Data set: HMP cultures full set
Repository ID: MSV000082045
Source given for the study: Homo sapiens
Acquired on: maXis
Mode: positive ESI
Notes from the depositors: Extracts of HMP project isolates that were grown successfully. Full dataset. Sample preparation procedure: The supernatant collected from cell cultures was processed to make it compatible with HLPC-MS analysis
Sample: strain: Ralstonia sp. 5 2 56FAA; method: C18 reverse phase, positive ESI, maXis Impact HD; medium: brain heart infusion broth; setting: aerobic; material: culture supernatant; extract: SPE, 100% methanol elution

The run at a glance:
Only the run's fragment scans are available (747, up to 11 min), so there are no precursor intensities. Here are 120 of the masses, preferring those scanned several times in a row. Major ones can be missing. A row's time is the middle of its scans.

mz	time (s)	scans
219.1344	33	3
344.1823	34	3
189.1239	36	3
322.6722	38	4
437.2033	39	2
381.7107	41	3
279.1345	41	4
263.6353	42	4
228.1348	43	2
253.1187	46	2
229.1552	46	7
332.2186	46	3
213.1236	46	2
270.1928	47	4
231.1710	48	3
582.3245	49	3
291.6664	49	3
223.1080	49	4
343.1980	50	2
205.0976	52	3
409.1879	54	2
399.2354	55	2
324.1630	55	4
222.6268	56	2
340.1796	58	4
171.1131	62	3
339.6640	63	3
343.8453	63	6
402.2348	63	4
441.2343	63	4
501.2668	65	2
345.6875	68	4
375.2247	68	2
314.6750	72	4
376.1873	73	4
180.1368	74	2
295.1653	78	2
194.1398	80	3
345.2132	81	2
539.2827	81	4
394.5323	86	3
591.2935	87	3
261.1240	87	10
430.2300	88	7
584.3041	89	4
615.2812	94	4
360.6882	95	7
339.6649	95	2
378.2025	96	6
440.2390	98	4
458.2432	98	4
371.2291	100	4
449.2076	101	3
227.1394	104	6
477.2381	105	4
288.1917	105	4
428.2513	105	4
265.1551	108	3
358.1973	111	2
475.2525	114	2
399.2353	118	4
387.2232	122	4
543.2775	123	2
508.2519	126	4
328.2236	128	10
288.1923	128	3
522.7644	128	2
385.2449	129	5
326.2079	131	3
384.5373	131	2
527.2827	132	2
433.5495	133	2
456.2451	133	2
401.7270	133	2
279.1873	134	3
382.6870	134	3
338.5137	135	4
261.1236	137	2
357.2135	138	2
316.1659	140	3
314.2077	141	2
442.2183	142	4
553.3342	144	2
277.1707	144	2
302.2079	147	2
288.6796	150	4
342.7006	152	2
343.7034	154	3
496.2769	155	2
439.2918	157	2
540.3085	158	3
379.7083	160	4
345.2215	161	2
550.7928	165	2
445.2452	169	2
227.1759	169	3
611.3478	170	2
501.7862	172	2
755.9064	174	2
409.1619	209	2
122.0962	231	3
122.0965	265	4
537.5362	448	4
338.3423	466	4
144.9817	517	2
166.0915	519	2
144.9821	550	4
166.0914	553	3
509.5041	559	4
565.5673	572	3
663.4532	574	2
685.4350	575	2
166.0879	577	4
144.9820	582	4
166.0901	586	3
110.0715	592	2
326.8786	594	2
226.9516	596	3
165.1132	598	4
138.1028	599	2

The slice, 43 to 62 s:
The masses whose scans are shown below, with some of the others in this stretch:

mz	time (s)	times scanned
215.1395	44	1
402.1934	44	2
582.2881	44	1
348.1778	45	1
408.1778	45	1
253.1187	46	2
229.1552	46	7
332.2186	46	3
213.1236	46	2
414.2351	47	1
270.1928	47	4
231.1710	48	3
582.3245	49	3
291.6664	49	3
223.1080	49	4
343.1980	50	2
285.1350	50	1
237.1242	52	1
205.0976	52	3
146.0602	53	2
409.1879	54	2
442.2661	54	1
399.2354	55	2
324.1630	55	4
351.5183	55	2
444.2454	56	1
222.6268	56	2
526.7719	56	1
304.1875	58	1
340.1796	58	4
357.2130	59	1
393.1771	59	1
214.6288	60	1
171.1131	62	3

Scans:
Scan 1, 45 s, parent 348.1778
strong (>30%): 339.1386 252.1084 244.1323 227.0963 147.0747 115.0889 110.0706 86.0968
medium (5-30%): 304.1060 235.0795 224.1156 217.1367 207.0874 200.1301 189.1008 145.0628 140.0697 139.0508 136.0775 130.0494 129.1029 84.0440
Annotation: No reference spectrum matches. No confident formula. Small ions: 130.0494 C5H8NO3+, 129.1029 C6H13N2O+, 86.0968 C5H12N+, 84.0440 C4H6NO+.

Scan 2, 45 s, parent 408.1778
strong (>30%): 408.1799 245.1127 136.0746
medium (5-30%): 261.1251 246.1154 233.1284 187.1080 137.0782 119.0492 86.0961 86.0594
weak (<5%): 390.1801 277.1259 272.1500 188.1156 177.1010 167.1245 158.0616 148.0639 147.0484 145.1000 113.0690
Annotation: C19H26N3O7+; most likely C19H25N3O7 as [M+H]+. No structure assigned. Estimated probability 0.71.
Fragment ions:
m/z 408.1799 C19H26N3O7+ precursor
m/z 272.1500 C13H22NO5+
m/z 261.1251 C17H15N3+•
m/z 245.1127 C10H17N2O5+
m/z 233.1284 C13H17N2O2+
m/z 187.1080 C8H15N2O3+
m/z 136.0746 C8H10NO+
m/z 119.0492 C8H7O+
m/z 86.0961 C5H12N+
m/z 86.0594 C4H8NO+
Possible structures for C19H25N3O7 [M+H]+ (probability):
Tyr-Pro-Glu, NC(Cc1ccc(O)cc1)C(=O)N1CCCC1C(=O)NC(CCC(=O)O)C(=O)O 0.18
not listed 0.82

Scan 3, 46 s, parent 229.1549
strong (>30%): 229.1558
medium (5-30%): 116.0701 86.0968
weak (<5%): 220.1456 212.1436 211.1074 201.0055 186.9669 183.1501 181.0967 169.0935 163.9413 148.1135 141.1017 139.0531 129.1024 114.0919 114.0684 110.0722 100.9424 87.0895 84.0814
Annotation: C11H21N2O3+; most likely C11H20N2O3 as [M+H]+. No structure assigned. Estimated probability 0.86. Class: Carboxylic acids and derivatives.
Fragment ions:
m/z 229.1558 C11H21N2O3+ precursor
m/z 181.0967 C9H13N2O2+
m/z 141.1017 C7H13N2O+ loss of C4H8O2
m/z 129.1024 C6H13N2O+
m/z 116.0701 C5H10NO2+
m/z 114.0919 C6H12NO+
m/z 86.0968 C5H12N+
Possible structures for C11H20N2O3 [M+H]+ (probability):
H-Ile-Pro-OH, CCC(C)C(N)C(=O)N1CCCC1C(=O)O 0.08
Leucylproline, CC(C)CC(N)C(=O)N1CCCC1C(=O)O 0.05
not listed 0.87

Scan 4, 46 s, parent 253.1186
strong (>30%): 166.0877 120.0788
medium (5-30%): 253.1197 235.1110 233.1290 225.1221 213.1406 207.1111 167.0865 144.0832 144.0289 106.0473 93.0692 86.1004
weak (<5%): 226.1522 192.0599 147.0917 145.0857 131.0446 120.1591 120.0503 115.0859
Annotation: The ion is C12H17N2O4+. This scan alone may not settle the call.

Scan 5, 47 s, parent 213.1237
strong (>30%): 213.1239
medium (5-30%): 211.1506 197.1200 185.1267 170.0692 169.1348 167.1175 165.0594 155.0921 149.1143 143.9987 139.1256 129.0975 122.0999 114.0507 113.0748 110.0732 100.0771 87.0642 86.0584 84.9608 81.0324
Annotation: Tentative composition C10H17N2O3+.

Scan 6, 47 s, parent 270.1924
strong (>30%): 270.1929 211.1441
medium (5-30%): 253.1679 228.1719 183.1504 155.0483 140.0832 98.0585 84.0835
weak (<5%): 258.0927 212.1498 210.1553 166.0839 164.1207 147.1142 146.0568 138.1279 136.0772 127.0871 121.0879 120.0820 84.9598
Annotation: The ion is C12H24N5O2+. This scan alone may not settle the call.

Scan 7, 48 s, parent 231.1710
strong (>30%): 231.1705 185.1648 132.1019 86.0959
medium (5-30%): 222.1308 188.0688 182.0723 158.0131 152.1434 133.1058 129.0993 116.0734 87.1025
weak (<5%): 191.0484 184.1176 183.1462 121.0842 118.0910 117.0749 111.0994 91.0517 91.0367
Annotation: C11H23N2O3+; most likely C11H22N2O3 as [M+H]+. No structure assigned. Estimated probability 0.92. Class: Carboxylic acids and derivatives. This scan alone may not settle the call.
Fragment ions:
m/z 231.1705 C11H23N2O3+ precursor
m/z 185.1648 C10H21N2O+ loss of CH2O2
m/z 152.1434 C10H18N+ loss of CH5NO3
m/z 132.1019 C6H14NO2+ loss of C5H9NO
m/z 86.0959 C5H12N+
Possible structures for C11H22N2O3 [M+H]+ (probability):
Valylleucine, CC(C)CC(NC(=O)C(N)C(C)C)C(=O)O 0.23
ValylIsoleucine, CCC(C)C(NC(=O)C(N)C(C)C)C(=O)O 0.10
Leucylvaline, CC(C)CC(N)C(=O)NC(C(=O)O)C(C)C 0.04
not listed 0.63

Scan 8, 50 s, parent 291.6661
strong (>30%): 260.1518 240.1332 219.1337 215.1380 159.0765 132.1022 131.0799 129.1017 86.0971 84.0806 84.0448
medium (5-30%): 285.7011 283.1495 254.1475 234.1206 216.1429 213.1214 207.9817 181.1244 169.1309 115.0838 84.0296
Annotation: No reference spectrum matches. No confident formula. Small ions: 86.0971 C5H12N+, 84.0806 C5H10N+, 84.0448 C4H6NO+.

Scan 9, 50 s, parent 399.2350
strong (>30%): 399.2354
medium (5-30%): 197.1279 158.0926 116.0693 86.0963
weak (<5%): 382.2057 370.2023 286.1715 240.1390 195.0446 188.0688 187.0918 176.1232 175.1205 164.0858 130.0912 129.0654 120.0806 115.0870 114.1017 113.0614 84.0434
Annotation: Tentatively Pyroglutamylisoleucylarginine, CCC(C)C(NC(=O)C1CCC(=O)N1)C(=O)NC(CCCN=C(N)N)C(=O)O or a related isomer (C17H30N6O5, [M+H]+). Estimated probability 0.50.
Fragment ions:
m/z 399.2354 C17H31N6O5+ precursor
m/z 382.2057 C17H28N5O5+ loss of NH3
m/z 197.1279 C10H17N2O2+
m/z 195.0446 C13H7O2+
m/z 158.0926 C6H12N3O2+
m/z 129.0654 C5H9N2O2+
m/z 120.0806 C8H10N+
m/z 116.0693 C5H10NO2+
m/z 115.0870 C5H11N2O+
m/z 114.1017 C5H12N3+
m/z 86.0963 C5H12N+
m/z 84.0434 C4H6NO+

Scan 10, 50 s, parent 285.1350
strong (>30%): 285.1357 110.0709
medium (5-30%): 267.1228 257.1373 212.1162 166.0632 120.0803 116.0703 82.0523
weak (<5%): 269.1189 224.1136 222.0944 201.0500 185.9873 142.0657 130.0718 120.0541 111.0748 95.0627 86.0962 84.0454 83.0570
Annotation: Tentatively CYCLO(-HIS-PHE), O=C1NC(Cc2cnc[nH]2)C(=O)NC1Cc1ccccc1 or a related isomer (C15H16N4O2, [M+H]+). Estimated probability 0.59. Class: Carboxylic acids and derivatives.
Fragment ions:
m/z 285.1357 C15H17N4O2+ precursor
m/z 267.1228 C15H15N4O+ loss of H2O
m/z 257.1373 C14H17N4O+ loss of CO
m/z 212.1162 C13H14N3+ loss of C2H3NO2
m/z 142.0657 C10H8N+
m/z 120.0803 C8H10N+
m/z 120.0541 C6H6N3+
m/z 116.0703 C5H10NO2+
m/z 110.0709 C5H8N3+
m/z 86.0962 C5H12N+

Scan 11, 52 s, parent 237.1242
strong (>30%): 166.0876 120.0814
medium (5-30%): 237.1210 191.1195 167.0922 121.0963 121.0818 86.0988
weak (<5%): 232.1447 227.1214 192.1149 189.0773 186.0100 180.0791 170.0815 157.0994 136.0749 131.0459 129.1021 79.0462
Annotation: Tentative composition C12H17N2O3+. This scan alone may not settle the call.

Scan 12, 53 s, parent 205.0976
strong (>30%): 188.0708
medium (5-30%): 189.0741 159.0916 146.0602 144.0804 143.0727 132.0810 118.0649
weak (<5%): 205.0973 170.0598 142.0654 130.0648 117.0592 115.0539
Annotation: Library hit: Tryptophan; C11H12N2O2; [M+H]+; NC(Cc1c[nH]c2ccccc12)C(=O)O. Alternative with the same formula: O=C(O)CNCc1c[nH]c2ccccc12. (Indoles and derivatives).
Fragment ions:
m/z 205.0973 C11H13N2O2+ precursor
m/z 188.0708 C11H10NO2+ loss of NH3
m/z 170.0598 C11H8NO+ loss of H2O + NH3
m/z 159.0916 C10H11N2+ loss of CH2O2
m/z 146.0602 C9H8NO+ loss of C2H5NO
m/z 144.0804 C10H10N+ loss of CH3NO2
m/z 142.0654 C10H8N+ loss of CH5NO2
m/z 132.0810 C9H10N+ loss of C2H3NO2
m/z 130.0648 C9H8N+ loss of C2H5NO2
m/z 118.0649 C8H8N+ loss of C3H5NO2
m/z 115.0539 C9H7+ loss of C2H6N2O2

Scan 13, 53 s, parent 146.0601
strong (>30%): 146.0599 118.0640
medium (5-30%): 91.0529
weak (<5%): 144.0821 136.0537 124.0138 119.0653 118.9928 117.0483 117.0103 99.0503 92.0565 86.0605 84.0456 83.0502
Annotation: The ion is C9H8NO+. This scan alone may not settle the call. Estimated probability 0.98.
Fragment ions:
m/z 146.0599 C9H8NO+ precursor
m/z 118.0640 C8H8N+ loss of CO
m/z 91.0529 C7H7+ loss of C2HNO

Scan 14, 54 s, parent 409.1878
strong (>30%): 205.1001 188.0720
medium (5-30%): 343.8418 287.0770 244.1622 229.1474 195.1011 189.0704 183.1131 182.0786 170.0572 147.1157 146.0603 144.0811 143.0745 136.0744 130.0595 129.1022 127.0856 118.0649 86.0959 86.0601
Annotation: Appears at about the same time as scan 12, and together they fit one molecule, C11H12N2O2, as [M+H]+ there and [2M+H]+ here. So this ion is probably C22H25N4O4+.
Fragment ions:
m/z 287.0770 C13H11N4O4+
m/z 205.1001 C16H13+
m/z 195.1011 C11H15O3+
m/z 189.0704 C15H9+
m/z 183.1131 C9H15N2O2+
m/z 147.1157 C11H15+
m/z 146.0603 C9H8NO+
m/z 144.0811 C10H10N+
m/z 136.0744 C8H10NO+
m/z 130.0595 C4H8N3O2+
m/z 129.1022 C6H13N2O+
m/z 127.0856 C6H11N2O+
m/z 118.0649 C8H8N+
m/z 86.0959 C5H12N+
m/z 86.0601 C4H8NO+

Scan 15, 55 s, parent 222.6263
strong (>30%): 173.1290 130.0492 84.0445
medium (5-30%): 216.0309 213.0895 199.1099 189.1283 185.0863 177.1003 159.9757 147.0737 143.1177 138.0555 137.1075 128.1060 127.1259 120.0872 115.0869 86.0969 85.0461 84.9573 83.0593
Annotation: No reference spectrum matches. No confident formula.

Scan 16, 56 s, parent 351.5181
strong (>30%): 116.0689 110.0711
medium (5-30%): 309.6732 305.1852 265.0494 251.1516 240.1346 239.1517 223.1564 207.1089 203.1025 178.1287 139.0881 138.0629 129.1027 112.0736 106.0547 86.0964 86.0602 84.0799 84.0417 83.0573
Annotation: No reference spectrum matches. No confident formula. Small ions: 129.1027 C6H13N2O+, 86.0964 C5H12N+, 86.0602 C4H8NO+, 84.0799 C5H10N+.

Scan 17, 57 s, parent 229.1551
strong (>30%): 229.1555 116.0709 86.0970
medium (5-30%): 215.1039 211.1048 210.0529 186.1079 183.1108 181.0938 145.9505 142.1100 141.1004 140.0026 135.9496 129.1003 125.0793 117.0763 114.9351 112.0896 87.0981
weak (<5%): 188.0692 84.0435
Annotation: C11H21N2O3+; most likely C11H20N2O3 as [M+H]+. No structure assigned. Estimated probability 0.88. Class: Carboxylic acids and derivatives.
Fragment ions:
m/z 229.1555 C11H21N2O3+ precursor
m/z 116.0709 C5H10NO2+
m/z 86.0970 C5H12N+
m/z 84.0435 C4H6NO+
Possible structures for C11H20N2O3 [M+H]+ (probability):
Leucylproline, CC(C)CC(N)C(=O)N1CCCC1C(=O)O 0.14
H-Ile-Pro-OH, CCC(C)C(N)C(=O)N1CCCC1C(=O)O 0.11
not listed 0.75

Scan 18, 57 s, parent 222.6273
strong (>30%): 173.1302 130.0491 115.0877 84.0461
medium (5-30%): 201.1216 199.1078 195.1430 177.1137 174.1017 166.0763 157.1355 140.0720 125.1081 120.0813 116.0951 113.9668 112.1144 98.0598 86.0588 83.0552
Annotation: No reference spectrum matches. No confident formula.

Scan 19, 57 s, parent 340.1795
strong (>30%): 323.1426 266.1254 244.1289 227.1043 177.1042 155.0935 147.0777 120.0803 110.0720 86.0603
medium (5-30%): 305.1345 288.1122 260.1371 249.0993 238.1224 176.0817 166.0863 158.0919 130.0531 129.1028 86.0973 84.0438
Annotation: Likely Alogliptin, Cn1c(=O)cc(N2CCCC(N)C2)n(Cc2ccccc2C#N)c1=O or a close isomer (C18H21N5O2, [M+H]+). This scan alone may not settle the call. Estimated probability 0.70.
Fragment ions:
m/z 260.1371 C14H18N3O2+ loss of C4H4N2
m/z 249.0993 C14H11N5+•
m/z 238.1224 C16H16NO+
m/z 176.0817 C9H10N3O+
m/z 166.0863 C9H12NO2+
m/z 158.0919 C6H12N3O2+
m/z 147.0777 C8H9N3+•
m/z 130.0531 C8H6N2+•
m/z 129.1028 C6H13N2O+
m/z 120.0803 C8H10N+
m/z 86.0973 C5H12N+
m/z 86.0603 C4H8NO+
m/z 84.0438 C4H6NO+
Possible structures for C18H21N5O2 [M+H]+ (probability):
Alogliptin, Cn1c(=O)cc(N2CCCC(N)C2)n(Cc2ccccc2C#N)c1=O 0.36
not listed 0.64

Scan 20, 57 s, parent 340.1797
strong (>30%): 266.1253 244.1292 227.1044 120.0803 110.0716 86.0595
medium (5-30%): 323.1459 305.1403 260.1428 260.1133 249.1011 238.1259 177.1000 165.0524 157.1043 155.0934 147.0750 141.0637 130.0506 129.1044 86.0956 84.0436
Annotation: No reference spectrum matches. No confident formula. Precursor loses H2O + NH3 to 305.1403. Small ions: 147.0750 C5H11N2O3+, 120.0803 C8H10N+, 86.0956 C5H12N+, 86.0595 C4H8NO+.

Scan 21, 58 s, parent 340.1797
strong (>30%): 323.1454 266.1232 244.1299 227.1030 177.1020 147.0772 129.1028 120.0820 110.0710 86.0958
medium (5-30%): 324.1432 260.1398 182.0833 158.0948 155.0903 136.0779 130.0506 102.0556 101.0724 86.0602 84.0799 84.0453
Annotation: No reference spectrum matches. No confident formula. Small ions: 129.1028 C6H13N2O+, 102.0556 C4H8NO2+, 86.0958 C5H12N+, 86.0602 C4H8NO+, 84.0799 C5H10N+, 84.0453 C4H6NO+.

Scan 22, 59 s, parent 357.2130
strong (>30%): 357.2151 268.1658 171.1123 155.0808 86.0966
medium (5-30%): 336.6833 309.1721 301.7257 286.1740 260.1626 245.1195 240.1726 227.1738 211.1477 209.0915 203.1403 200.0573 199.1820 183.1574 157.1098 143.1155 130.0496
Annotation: Tentative composition C16H29N4O5+. Estimated probability 0.62.
Fragment ions:
m/z 357.2151 C16H29N4O5+ precursor
m/z 286.1740 C13H24N3O4+ loss of C3H5NO
m/z 268.1658 C13H22N3O3+ loss of C3H7NO2
m/z 227.1738 C12H23N2O2+
m/z 209.0915 C10H13N2O3+
m/z 203.1403 C12H17N3+•
m/z 171.1123 C8H15N2O2+
m/z 155.0808 C7H11N2O2+
m/z 130.0496 C5H8NO3+
m/z 86.0966 C5H12N+
Possible structures (probability):
CCC(C)C(NC(=O)CNC(=O)C1CCCN1)C(=O)NC(C)C(=O)O as [M+H]+ (in silico) 0.05
CC(C)CC(NC(=O)CNC(=O)C1CCCN1)C(=O)NC(C)C(=O)O as [M+H]+ (in silico) 0.05
CC(C)CC(NC(=O)C(C)NC(=O)C(N)C(C)O)C(=O)NC(C)C(=O)O as [M+H-H2O]+ 0.03
not listed 0.87

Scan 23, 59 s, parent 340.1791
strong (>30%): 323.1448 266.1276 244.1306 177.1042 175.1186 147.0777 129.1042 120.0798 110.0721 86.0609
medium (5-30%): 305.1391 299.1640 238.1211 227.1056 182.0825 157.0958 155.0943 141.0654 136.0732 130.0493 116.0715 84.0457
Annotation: Likely Alogliptin, Cn1c(=O)cc(N2CCCC(N)C2)n(Cc2ccccc2C#N)c1=O or a close isomer (C18H21N5O2, [M+H]+). This scan alone may not settle the call. Estimated probability 0.71.
Fragment ions:
m/z 305.1391 C18H17N4O+ loss of H2O + NH3
m/z 299.1640 C17H21N3O2+•
m/z 266.1276 C16H16N3O+ loss of C2H6N2O
m/z 244.1306 C13H16N4O+•
m/z 238.1211 C16H16NO+
m/z 227.1056 C15H15O2+
m/z 182.0825 C12H10N2+•
m/z 175.1186 C6H15N4O2+
m/z 157.0958 C7H13N2O2+
m/z 147.0777 C8H9N3+•
m/z 141.0654 C6H9N2O2+
m/z 136.0732 C6H8N4+•
m/z 120.0798 C8H10N+
m/z 116.0715 C5H10NO2+
m/z 86.0609 C4H8NO+
Possible structures for C18H21N5O2 [M+H]+ (probability):
Alogliptin, Cn1c(=O)cc(N2CCCC(N)C2)n(Cc2ccccc2C#N)c1=O 0.35
not listed 0.65

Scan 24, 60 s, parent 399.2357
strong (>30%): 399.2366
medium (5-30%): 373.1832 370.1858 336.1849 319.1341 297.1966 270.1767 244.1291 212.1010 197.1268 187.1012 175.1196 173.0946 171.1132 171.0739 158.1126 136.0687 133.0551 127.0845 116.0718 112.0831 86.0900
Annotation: The ion is C17H31N6O5+. This scan alone may not settle the call.

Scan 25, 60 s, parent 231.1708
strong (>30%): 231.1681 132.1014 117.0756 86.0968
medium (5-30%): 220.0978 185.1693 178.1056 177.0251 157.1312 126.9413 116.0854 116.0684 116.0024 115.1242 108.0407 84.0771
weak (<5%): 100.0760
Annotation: C11H23N2O3+; most likely C11H22N2O3 as [M+H]+. No structure assigned. Estimated probability 0.76. Class: Carboxylic acids and derivatives. This scan alone may not settle the call.
Fragment ions:
m/z 231.1681 C11H23N2O3+ precursor
m/z 132.1014 C6H14NO2+ loss of C5H9NO
m/z 100.0760 C5H10NO+
m/z 86.0968 C5H12N+

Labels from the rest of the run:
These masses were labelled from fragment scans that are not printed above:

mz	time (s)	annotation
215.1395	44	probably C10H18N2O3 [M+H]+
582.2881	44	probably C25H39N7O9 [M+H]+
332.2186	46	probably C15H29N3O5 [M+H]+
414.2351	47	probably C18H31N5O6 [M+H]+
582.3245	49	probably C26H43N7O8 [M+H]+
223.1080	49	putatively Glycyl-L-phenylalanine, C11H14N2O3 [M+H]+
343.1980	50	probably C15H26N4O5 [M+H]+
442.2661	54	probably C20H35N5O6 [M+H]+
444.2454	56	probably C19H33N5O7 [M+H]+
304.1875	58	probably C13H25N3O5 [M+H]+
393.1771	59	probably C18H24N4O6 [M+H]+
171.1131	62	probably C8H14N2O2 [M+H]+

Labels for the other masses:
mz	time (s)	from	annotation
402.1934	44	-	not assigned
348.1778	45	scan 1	not assigned
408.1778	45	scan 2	probably C19H25N3O7 [M+H]+
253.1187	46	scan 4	probably C12H17N2O4+
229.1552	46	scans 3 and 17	probably C11H20N2O3 [M+H]+
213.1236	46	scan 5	tentatively C10H17N2O3+
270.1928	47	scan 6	probably C12H24N5O2+
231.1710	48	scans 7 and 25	probably C11H22N2O3 [M+H]+
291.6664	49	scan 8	not assigned
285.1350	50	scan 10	tentatively CYCLO(-HIS-PHE) or an isomer, C15H16N4O2 [M+H]+
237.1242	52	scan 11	tentatively C12H17N2O3+
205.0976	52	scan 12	putatively Tryptophan or an isomer, C11H12N2O2 [M+H]+
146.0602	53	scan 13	probably C9H8NO+
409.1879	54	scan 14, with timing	probably [2M+H]+ of the molecule that gives 205.0976 (putatively Tryptophan or an isomer)
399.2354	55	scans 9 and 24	tentatively Pyroglutamylisoleucylarginine or an isomer, C17H30N6O5 [M+H]+
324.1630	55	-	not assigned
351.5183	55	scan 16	not assigned
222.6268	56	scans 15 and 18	not assigned
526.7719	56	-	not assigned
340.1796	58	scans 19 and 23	likely Alogliptin or an isomer, C18H21N5O2 [M+H]+
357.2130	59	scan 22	tentatively C16H29N4O5+
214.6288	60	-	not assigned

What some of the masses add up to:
- At 52 s, 2 masses probably come from one molecule, putatively Tryptophan or an isomer (C11H12N2O2): 205.0976 [M+H]+ and 409.1879 [2M+H]+.